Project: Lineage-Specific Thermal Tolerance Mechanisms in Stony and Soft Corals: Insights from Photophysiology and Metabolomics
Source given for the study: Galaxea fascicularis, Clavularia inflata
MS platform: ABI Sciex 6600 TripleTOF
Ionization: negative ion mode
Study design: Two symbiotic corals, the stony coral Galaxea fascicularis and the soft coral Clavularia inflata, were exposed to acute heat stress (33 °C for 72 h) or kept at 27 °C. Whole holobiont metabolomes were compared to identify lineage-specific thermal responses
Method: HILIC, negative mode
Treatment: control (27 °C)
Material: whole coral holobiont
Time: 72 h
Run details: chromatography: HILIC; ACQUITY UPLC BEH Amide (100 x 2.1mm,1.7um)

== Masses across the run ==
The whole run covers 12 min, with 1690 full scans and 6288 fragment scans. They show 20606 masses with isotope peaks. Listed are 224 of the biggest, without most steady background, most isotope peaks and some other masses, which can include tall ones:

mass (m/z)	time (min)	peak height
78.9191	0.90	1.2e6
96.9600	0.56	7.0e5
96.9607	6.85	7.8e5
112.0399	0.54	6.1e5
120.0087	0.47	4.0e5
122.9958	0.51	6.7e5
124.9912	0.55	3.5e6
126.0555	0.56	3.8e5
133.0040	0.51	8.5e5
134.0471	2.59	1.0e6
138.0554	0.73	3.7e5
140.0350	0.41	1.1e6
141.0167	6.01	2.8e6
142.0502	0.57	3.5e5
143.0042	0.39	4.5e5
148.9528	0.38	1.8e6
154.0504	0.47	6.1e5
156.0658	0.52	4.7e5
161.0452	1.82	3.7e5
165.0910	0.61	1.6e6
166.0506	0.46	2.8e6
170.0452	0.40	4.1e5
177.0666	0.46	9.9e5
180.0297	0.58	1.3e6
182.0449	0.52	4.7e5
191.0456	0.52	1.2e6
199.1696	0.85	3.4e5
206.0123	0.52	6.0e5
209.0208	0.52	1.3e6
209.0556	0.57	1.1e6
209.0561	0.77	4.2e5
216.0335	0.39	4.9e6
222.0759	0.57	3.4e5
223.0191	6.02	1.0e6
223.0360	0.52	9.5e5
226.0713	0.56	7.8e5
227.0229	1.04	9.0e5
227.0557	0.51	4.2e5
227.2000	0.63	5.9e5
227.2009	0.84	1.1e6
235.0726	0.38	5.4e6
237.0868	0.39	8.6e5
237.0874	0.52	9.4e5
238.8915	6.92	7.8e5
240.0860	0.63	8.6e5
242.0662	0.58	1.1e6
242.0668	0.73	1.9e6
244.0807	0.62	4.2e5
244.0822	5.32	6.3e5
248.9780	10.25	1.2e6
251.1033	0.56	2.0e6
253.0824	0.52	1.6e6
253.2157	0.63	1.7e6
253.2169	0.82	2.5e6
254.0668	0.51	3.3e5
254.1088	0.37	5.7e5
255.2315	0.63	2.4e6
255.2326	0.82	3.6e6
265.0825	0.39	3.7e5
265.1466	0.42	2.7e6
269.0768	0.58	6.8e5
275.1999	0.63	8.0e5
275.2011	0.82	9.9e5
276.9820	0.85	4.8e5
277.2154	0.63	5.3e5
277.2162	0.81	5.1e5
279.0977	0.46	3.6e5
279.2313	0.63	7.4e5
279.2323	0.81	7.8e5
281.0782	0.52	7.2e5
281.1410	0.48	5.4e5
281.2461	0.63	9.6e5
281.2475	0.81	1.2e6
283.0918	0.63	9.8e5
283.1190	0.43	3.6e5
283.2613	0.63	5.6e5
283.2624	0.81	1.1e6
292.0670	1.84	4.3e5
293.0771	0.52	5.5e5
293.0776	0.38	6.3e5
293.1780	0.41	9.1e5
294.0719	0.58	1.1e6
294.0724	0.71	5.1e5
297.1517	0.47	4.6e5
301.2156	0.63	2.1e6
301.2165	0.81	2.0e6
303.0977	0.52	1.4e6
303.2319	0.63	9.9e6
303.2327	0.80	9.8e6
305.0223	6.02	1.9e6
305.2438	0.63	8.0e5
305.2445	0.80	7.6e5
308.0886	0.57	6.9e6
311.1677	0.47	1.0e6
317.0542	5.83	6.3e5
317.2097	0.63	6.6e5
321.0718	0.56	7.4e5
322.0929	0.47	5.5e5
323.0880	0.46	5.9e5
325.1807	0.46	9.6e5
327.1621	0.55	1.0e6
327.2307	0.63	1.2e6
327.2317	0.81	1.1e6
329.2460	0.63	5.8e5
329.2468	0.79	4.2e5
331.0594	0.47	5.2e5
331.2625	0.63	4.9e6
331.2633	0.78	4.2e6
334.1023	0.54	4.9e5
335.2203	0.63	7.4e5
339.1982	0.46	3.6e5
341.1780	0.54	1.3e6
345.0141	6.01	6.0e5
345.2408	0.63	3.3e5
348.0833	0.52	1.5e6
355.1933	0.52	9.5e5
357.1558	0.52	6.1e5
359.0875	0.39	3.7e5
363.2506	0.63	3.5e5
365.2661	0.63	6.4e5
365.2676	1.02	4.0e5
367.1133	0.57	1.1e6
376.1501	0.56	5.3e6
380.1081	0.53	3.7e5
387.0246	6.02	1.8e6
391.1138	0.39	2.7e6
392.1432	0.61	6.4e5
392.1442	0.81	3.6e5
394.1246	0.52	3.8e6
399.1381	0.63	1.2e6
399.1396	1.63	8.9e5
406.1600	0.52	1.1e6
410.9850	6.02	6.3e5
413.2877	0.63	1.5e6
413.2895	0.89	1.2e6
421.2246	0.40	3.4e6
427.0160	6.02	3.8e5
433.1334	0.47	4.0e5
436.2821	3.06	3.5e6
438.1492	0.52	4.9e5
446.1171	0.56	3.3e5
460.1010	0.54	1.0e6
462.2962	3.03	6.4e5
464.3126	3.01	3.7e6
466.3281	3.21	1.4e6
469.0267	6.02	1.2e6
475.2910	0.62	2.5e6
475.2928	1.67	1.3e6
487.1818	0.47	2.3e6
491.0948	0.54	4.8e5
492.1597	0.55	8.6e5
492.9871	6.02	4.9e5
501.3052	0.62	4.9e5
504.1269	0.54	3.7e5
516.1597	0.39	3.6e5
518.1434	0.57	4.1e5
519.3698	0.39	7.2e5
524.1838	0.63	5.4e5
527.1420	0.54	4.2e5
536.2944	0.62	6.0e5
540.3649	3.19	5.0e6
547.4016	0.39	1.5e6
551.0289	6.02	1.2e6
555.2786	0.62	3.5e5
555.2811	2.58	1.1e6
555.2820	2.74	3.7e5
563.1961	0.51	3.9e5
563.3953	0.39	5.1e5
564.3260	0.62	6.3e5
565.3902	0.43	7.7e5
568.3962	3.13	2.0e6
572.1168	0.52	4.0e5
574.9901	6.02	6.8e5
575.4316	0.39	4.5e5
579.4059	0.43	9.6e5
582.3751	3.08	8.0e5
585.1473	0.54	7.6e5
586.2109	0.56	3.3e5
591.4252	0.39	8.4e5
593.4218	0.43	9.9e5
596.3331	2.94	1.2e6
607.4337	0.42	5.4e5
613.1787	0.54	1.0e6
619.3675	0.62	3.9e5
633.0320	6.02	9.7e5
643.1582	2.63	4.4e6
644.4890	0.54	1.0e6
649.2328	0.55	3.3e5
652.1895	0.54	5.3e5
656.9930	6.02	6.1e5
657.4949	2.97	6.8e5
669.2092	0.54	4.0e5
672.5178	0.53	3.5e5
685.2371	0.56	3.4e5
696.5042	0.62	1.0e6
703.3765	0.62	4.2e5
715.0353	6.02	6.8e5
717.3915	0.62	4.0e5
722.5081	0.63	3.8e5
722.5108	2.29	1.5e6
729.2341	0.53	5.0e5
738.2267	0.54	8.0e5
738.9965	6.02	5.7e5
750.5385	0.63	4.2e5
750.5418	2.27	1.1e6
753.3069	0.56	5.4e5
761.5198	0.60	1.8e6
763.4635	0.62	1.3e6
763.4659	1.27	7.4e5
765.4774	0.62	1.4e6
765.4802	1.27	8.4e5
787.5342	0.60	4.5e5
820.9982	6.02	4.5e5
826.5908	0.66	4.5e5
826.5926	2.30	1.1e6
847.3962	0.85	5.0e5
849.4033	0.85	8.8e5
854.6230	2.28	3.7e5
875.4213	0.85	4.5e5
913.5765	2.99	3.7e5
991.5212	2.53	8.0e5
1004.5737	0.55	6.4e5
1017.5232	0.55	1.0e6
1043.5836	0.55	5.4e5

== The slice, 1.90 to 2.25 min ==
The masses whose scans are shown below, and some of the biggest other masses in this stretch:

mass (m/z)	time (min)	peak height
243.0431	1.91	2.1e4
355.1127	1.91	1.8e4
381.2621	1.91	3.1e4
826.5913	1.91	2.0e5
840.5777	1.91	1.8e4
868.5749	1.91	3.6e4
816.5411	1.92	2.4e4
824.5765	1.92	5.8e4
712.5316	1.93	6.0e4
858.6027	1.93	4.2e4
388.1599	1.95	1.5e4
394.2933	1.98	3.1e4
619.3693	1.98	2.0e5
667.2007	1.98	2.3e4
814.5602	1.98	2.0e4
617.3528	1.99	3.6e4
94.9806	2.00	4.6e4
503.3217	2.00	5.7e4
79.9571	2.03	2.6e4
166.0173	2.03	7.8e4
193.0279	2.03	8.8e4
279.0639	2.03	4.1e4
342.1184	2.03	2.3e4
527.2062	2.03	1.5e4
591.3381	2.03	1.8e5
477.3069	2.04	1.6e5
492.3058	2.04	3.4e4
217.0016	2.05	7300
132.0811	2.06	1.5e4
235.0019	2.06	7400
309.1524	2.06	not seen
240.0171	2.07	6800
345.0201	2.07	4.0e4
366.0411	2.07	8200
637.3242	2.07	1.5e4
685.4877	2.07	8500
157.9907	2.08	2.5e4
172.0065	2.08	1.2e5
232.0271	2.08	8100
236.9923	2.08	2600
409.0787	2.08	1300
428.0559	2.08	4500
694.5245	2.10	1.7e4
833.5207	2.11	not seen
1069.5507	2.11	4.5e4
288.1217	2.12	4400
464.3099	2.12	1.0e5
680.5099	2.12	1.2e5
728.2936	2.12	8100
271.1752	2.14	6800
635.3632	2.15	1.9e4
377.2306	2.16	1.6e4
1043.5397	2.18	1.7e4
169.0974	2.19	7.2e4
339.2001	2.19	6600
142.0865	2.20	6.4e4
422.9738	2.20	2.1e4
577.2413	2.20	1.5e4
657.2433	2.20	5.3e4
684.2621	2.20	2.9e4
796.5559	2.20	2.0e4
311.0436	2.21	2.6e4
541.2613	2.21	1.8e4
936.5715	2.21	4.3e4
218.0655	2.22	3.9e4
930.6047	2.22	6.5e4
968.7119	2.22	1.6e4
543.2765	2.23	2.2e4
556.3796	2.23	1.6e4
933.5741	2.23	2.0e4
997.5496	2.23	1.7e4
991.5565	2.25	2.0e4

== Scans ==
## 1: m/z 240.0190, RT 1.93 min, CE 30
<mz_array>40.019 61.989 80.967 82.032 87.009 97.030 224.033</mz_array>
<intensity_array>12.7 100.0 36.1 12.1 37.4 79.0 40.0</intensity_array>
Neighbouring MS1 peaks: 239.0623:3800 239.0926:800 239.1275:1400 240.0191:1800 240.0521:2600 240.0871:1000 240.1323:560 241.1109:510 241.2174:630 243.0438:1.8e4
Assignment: By mass alone: 87.009 C3H3O3-, 40.019 C2H2N-. The spectrum may be mixed.

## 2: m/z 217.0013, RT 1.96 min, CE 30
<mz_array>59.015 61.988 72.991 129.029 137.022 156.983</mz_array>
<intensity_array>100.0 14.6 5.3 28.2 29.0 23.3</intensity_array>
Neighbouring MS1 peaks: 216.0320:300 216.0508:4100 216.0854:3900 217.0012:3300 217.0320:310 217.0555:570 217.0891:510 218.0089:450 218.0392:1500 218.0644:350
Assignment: Best ion formula, uncertain: C4H9O8S-. This ion alone may not settle the call.

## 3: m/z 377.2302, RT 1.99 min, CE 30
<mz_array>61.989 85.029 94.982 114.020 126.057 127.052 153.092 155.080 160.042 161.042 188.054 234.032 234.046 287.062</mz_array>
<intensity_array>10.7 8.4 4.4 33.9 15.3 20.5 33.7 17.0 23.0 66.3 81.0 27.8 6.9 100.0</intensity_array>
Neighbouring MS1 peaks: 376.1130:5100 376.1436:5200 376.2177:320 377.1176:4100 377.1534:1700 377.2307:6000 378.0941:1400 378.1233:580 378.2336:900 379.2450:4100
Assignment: Best ion formula, uncertain: C22H33O5-. This scan alone may not settle the call. Some main peaks are unassigned, so the spectrum may be mixed. The spectrum may be mixed.

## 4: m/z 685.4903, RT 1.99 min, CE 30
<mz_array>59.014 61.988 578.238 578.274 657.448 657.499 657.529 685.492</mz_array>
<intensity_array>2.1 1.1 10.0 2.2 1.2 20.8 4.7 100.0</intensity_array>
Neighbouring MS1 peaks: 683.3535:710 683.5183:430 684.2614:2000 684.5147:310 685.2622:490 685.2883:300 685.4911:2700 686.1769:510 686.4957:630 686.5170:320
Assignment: Precursor loses CO to 657.499. By mass alone: 59.014 C2H3O2-.

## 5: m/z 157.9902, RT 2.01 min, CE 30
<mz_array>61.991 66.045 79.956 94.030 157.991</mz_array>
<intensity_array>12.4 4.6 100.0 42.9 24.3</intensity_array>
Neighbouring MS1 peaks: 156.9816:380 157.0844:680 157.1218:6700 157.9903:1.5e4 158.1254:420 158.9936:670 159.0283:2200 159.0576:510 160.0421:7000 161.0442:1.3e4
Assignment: Composition C5H4NO3S-; not identified further. Class: Pyridines and derivatives.

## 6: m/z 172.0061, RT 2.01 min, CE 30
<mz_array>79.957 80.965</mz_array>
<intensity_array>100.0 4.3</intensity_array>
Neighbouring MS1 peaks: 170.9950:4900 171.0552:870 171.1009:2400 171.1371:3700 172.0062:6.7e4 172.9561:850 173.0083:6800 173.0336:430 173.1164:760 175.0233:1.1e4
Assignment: Ion C6H6NO3S-, likely [M-H]- of C6H7NO3S; structure open.
Ranked candidates for C6H7NO3S [M-H]-: 0.31 Metanilic acid, Nc1cccc(S(=O)(=O)O)c1; 0.17 Sulfanilic acid, Nc1ccc(S(=O)(=O)O)cc1; 0.11 Aniline-2-sulfonic acid, Nc1ccccc1S(=O)(=O)O; 0.03 7-azabicyclo[2.2.1]hepta-2,5-diene-2-sulfonic acid, O=S(=O)(O)C1=CC2C=CC1N2; 0.38 not listed

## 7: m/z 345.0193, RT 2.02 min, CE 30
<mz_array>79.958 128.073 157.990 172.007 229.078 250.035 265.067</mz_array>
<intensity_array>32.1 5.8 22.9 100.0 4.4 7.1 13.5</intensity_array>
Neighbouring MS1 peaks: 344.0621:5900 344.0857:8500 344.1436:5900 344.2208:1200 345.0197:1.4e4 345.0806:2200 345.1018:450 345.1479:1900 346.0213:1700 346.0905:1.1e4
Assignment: Appears at about the same time as scan 6, and the two masses fit one molecule, C6H7NO3S, as [M-H]- there and [2M-H]- here. From this scan alone: The ion at 172.007 would be the monomer if this is a proton-bound dimer. Formula candidates: C12H13N2O6S2-, score 0.15.

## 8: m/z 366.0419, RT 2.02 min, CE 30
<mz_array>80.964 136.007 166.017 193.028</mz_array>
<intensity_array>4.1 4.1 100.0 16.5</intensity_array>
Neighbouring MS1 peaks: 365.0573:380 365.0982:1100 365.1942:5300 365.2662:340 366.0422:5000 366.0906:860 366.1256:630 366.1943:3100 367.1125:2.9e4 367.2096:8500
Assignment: Formula candidates: C19H12NO5S-, score 0.40.

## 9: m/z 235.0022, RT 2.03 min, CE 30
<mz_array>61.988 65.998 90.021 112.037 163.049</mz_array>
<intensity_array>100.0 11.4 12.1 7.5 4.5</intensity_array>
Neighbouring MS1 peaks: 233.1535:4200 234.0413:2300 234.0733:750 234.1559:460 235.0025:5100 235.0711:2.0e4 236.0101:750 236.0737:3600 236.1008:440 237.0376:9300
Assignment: Appears at about the same time as scan 6, and together they fit one molecule, C6H7NO3S, as [M-H]- there and [M+NO3]- here. Without that clue: Formula candidates: C6H7N2O6S-, score 0.70. Under C6H7N2O6S-: peaks explained: 90.021 C2H4NO3-, 65.998 C3NO-. The spectrum may be mixed.

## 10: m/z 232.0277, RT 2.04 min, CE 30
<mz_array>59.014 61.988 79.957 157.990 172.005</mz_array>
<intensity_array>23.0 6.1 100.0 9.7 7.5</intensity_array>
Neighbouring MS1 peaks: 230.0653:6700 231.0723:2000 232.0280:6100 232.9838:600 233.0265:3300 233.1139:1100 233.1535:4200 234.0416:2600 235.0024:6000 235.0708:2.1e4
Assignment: Appears at about the same time as scan 6, and together they fit one molecule, C6H7NO3S, as [M-H]- there and [M+CH3COO]- here. The ion is then C8H10NO5S-.

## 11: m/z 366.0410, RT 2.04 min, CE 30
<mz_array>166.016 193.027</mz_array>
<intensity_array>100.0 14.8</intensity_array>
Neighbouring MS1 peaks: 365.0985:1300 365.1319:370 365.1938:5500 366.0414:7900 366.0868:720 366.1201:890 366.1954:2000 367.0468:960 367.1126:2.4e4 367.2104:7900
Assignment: Formula candidates: C19H12NO5S-, score 0.20.

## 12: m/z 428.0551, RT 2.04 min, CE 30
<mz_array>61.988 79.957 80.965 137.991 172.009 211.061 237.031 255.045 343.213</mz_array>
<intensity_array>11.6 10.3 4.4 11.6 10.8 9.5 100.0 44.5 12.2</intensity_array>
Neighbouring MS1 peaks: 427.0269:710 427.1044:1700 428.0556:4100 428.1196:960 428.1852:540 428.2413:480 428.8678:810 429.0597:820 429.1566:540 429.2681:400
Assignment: Formula candidates: C19H14N3O7S-, score 0.14.

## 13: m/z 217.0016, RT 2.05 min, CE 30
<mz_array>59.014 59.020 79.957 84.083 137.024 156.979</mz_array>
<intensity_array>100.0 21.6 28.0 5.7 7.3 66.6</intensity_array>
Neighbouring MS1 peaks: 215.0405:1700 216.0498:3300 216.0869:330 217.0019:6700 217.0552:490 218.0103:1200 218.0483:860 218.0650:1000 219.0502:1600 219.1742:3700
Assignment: By mass alone: 59.014 C2H3O2-. Formula candidates: C8H9O3S2-, score 0.10.

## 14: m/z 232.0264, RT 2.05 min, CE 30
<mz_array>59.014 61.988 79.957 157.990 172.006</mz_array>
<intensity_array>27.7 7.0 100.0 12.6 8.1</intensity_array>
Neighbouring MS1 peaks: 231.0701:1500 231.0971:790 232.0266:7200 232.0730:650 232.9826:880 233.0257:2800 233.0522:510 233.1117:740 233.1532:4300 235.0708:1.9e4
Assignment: Elutes with scan 6, and the two masses fit one molecule, C6H7NO3S, as [M-H]- there and [M+CH3COO]- here. Going by this scan only: Formula candidates: C8H10NO5S-, score 0.59. The first would be C8H11NO5S as [M-H]-. Under C8H10NO5S-: assigned ions: 172.006 C6H6NO3S-, 157.990 C5H4NO3S-, 59.014 C2H3O2-.

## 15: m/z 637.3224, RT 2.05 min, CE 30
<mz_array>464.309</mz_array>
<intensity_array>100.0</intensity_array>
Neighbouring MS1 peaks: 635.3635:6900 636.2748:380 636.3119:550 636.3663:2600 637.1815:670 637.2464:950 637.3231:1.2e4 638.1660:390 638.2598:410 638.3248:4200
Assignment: Formula candidates: C33H49O12-, score 0.31.

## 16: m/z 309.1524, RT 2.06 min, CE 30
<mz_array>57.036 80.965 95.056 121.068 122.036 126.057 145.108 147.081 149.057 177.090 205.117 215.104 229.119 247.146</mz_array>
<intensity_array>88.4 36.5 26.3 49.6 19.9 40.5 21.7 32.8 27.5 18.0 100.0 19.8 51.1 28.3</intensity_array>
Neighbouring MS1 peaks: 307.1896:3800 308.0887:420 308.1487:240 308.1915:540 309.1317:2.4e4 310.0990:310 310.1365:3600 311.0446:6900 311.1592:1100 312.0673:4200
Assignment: By mass alone: 57.036 C3H5O-.

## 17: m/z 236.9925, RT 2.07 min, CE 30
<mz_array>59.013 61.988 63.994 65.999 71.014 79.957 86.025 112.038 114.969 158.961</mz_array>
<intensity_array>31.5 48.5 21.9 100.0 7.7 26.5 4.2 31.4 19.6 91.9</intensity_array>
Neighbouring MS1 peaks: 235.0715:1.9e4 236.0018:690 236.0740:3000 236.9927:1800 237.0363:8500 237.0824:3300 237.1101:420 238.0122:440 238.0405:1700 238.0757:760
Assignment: Reads as inorganic or metal-containing ion. This scan alone may not settle the call. The spectrum may be mixed.

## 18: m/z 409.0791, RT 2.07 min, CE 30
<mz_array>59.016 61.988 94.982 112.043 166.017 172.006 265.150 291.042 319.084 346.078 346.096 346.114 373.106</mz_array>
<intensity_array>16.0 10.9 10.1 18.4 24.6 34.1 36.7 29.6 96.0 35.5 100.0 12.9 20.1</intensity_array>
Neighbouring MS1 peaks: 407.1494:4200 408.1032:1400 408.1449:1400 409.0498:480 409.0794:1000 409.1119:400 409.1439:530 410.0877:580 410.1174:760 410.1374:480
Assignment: By mass alone: 59.016 C2H3O2-. The spectrum may be mixed.

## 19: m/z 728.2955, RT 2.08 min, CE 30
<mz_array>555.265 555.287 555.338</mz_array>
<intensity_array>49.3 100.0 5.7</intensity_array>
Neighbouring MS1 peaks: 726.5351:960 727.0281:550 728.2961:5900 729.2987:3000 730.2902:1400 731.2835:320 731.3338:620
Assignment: Formula candidates: C30H50NO19-, score 0.54.

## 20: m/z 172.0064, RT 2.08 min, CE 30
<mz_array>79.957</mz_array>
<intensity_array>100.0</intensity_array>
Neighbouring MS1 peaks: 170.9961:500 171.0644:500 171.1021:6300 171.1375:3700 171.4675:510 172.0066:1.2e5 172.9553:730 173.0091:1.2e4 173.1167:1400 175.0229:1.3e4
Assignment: Composition C6H6NO3S-; not identified further.

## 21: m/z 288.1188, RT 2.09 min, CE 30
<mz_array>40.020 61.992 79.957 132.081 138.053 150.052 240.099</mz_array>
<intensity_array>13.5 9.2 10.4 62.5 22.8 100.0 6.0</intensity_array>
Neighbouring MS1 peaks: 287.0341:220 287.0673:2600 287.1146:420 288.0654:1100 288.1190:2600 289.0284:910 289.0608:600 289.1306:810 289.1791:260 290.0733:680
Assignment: By mass alone: 40.020 C2H2N-. Formula candidates: C11H18N3O6-, score 0.61. The first would be C11H19N3O6 as [M-H]-.

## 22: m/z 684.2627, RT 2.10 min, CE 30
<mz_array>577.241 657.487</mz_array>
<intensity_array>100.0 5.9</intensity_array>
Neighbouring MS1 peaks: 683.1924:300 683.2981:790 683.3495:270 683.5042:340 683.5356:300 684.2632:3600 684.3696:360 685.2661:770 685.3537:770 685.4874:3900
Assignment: Formula candidates: C35H42NO13-, score 0.48.

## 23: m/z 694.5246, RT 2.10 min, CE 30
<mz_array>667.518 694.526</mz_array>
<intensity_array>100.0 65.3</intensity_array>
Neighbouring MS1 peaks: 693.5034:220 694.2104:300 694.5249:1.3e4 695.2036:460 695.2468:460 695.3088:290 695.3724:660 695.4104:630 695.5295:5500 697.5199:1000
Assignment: Precursor loses HCN to 667.518. Best ion formula, uncertain: C40H72NO8-. This ion alone may not settle the call.

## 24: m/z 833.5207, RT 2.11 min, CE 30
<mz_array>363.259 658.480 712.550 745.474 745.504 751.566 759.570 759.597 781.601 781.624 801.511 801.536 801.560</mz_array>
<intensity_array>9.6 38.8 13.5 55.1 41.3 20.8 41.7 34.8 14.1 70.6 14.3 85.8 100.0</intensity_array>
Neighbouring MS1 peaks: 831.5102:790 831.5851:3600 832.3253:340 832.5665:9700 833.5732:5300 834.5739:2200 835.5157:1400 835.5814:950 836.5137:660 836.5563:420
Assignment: Best ion formula, uncertain: C43H78O13P-. The spectrum may be mixed.

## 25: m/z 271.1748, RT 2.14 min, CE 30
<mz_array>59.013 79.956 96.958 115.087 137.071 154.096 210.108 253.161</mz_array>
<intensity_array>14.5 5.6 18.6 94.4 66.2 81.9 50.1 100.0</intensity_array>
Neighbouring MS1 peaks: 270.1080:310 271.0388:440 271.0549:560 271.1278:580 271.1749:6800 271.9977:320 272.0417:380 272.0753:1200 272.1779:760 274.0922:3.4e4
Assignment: By mass alone: 115.087 C5H11N2O-, 59.013 C2H3O2-.

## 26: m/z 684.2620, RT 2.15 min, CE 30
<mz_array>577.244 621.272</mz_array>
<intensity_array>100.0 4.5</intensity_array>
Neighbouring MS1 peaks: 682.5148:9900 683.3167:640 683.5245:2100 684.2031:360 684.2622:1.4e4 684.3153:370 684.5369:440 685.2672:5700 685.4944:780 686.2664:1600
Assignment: Formula candidates: C28H47NO16P-, score 0.42; C35H42NO13-, score 0.37.

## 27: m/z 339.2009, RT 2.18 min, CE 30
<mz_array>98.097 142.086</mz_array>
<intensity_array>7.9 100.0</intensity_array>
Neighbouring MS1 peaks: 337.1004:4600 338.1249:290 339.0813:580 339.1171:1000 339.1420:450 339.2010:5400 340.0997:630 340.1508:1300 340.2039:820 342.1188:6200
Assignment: By mass alone: 98.097 C6H12N-. Formula candidates: C16H27N4O4-, score 0.21.

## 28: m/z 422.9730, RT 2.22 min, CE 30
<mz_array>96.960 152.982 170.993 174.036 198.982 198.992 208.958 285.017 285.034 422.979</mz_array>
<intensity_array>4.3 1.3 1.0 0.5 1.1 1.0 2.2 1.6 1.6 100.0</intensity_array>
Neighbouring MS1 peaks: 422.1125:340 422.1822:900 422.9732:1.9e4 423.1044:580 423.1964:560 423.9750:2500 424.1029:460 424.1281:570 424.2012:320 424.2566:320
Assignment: Reads as inorganic or metal-containing ion.

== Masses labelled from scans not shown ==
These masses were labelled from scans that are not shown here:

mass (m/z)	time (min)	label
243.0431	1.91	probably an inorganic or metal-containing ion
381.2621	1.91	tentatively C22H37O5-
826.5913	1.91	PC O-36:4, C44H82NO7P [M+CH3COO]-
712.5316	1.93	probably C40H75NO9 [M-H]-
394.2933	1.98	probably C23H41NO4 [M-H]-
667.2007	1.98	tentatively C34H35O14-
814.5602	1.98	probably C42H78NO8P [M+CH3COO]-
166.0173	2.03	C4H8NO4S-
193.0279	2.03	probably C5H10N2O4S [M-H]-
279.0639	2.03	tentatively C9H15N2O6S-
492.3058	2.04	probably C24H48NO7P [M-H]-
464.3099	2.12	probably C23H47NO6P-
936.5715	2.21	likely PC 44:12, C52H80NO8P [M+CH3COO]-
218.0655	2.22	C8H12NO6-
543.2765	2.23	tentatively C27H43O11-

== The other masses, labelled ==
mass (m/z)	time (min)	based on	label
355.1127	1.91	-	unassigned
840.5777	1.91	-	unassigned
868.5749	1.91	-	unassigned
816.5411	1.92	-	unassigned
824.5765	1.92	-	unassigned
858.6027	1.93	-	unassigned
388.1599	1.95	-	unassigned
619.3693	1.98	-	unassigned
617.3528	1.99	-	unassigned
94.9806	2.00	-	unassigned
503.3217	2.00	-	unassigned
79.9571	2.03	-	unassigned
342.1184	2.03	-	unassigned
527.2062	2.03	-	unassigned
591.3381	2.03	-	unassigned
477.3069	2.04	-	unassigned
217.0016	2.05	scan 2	tentatively C4H9O8S-
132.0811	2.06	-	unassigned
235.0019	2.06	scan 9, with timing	probably [M+NO3]- of the molecule that gives 172.0065 (C6H7NO3S)
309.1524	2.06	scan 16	unassigned
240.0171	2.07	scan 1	unassigned
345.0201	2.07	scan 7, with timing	probably [2M-H]- of the molecule that gives 172.0065 (C6H7NO3S)
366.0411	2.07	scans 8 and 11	unassigned
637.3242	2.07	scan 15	unassigned
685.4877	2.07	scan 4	unassigned
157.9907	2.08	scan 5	C5H4NO3S-
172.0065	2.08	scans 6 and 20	probably C6H7NO3S [M-H]-
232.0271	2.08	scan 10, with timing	probably [M+CH3COO]- of the molecule that gives 172.0065 (C6H7NO3S)
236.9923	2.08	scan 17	probably an inorganic or metal-containing ion
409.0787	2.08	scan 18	unassigned
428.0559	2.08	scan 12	unassigned
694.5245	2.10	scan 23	tentatively C40H72NO8-
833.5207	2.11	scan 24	tentatively C43H78O13P- (the spectrum may be mixed) (not in the survey scan, so doubtful)
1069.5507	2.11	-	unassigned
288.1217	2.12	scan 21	unassigned
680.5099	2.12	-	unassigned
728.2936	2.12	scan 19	unassigned
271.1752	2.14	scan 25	unassigned
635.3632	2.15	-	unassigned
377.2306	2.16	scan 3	tentatively C22H33O5- (the spectrum may be mixed)
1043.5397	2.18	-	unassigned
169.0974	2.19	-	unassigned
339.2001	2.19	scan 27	unassigned
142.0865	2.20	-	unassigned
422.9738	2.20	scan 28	probably an inorganic or metal-containing ion
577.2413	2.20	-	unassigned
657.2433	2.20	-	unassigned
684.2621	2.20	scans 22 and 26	unassigned
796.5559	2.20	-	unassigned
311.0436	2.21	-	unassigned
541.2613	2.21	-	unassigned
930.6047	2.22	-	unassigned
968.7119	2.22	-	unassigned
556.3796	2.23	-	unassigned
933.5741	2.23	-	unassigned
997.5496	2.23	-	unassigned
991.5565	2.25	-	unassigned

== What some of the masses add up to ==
- At 2.08 min, 4 masses probably come from one molecule, C6H7NO3S: 172.0065 [M-H]-, 232.0271 [M+CH3COO]-, 235.0019 [M+NO3]- and 345.0201 [2M-H]-.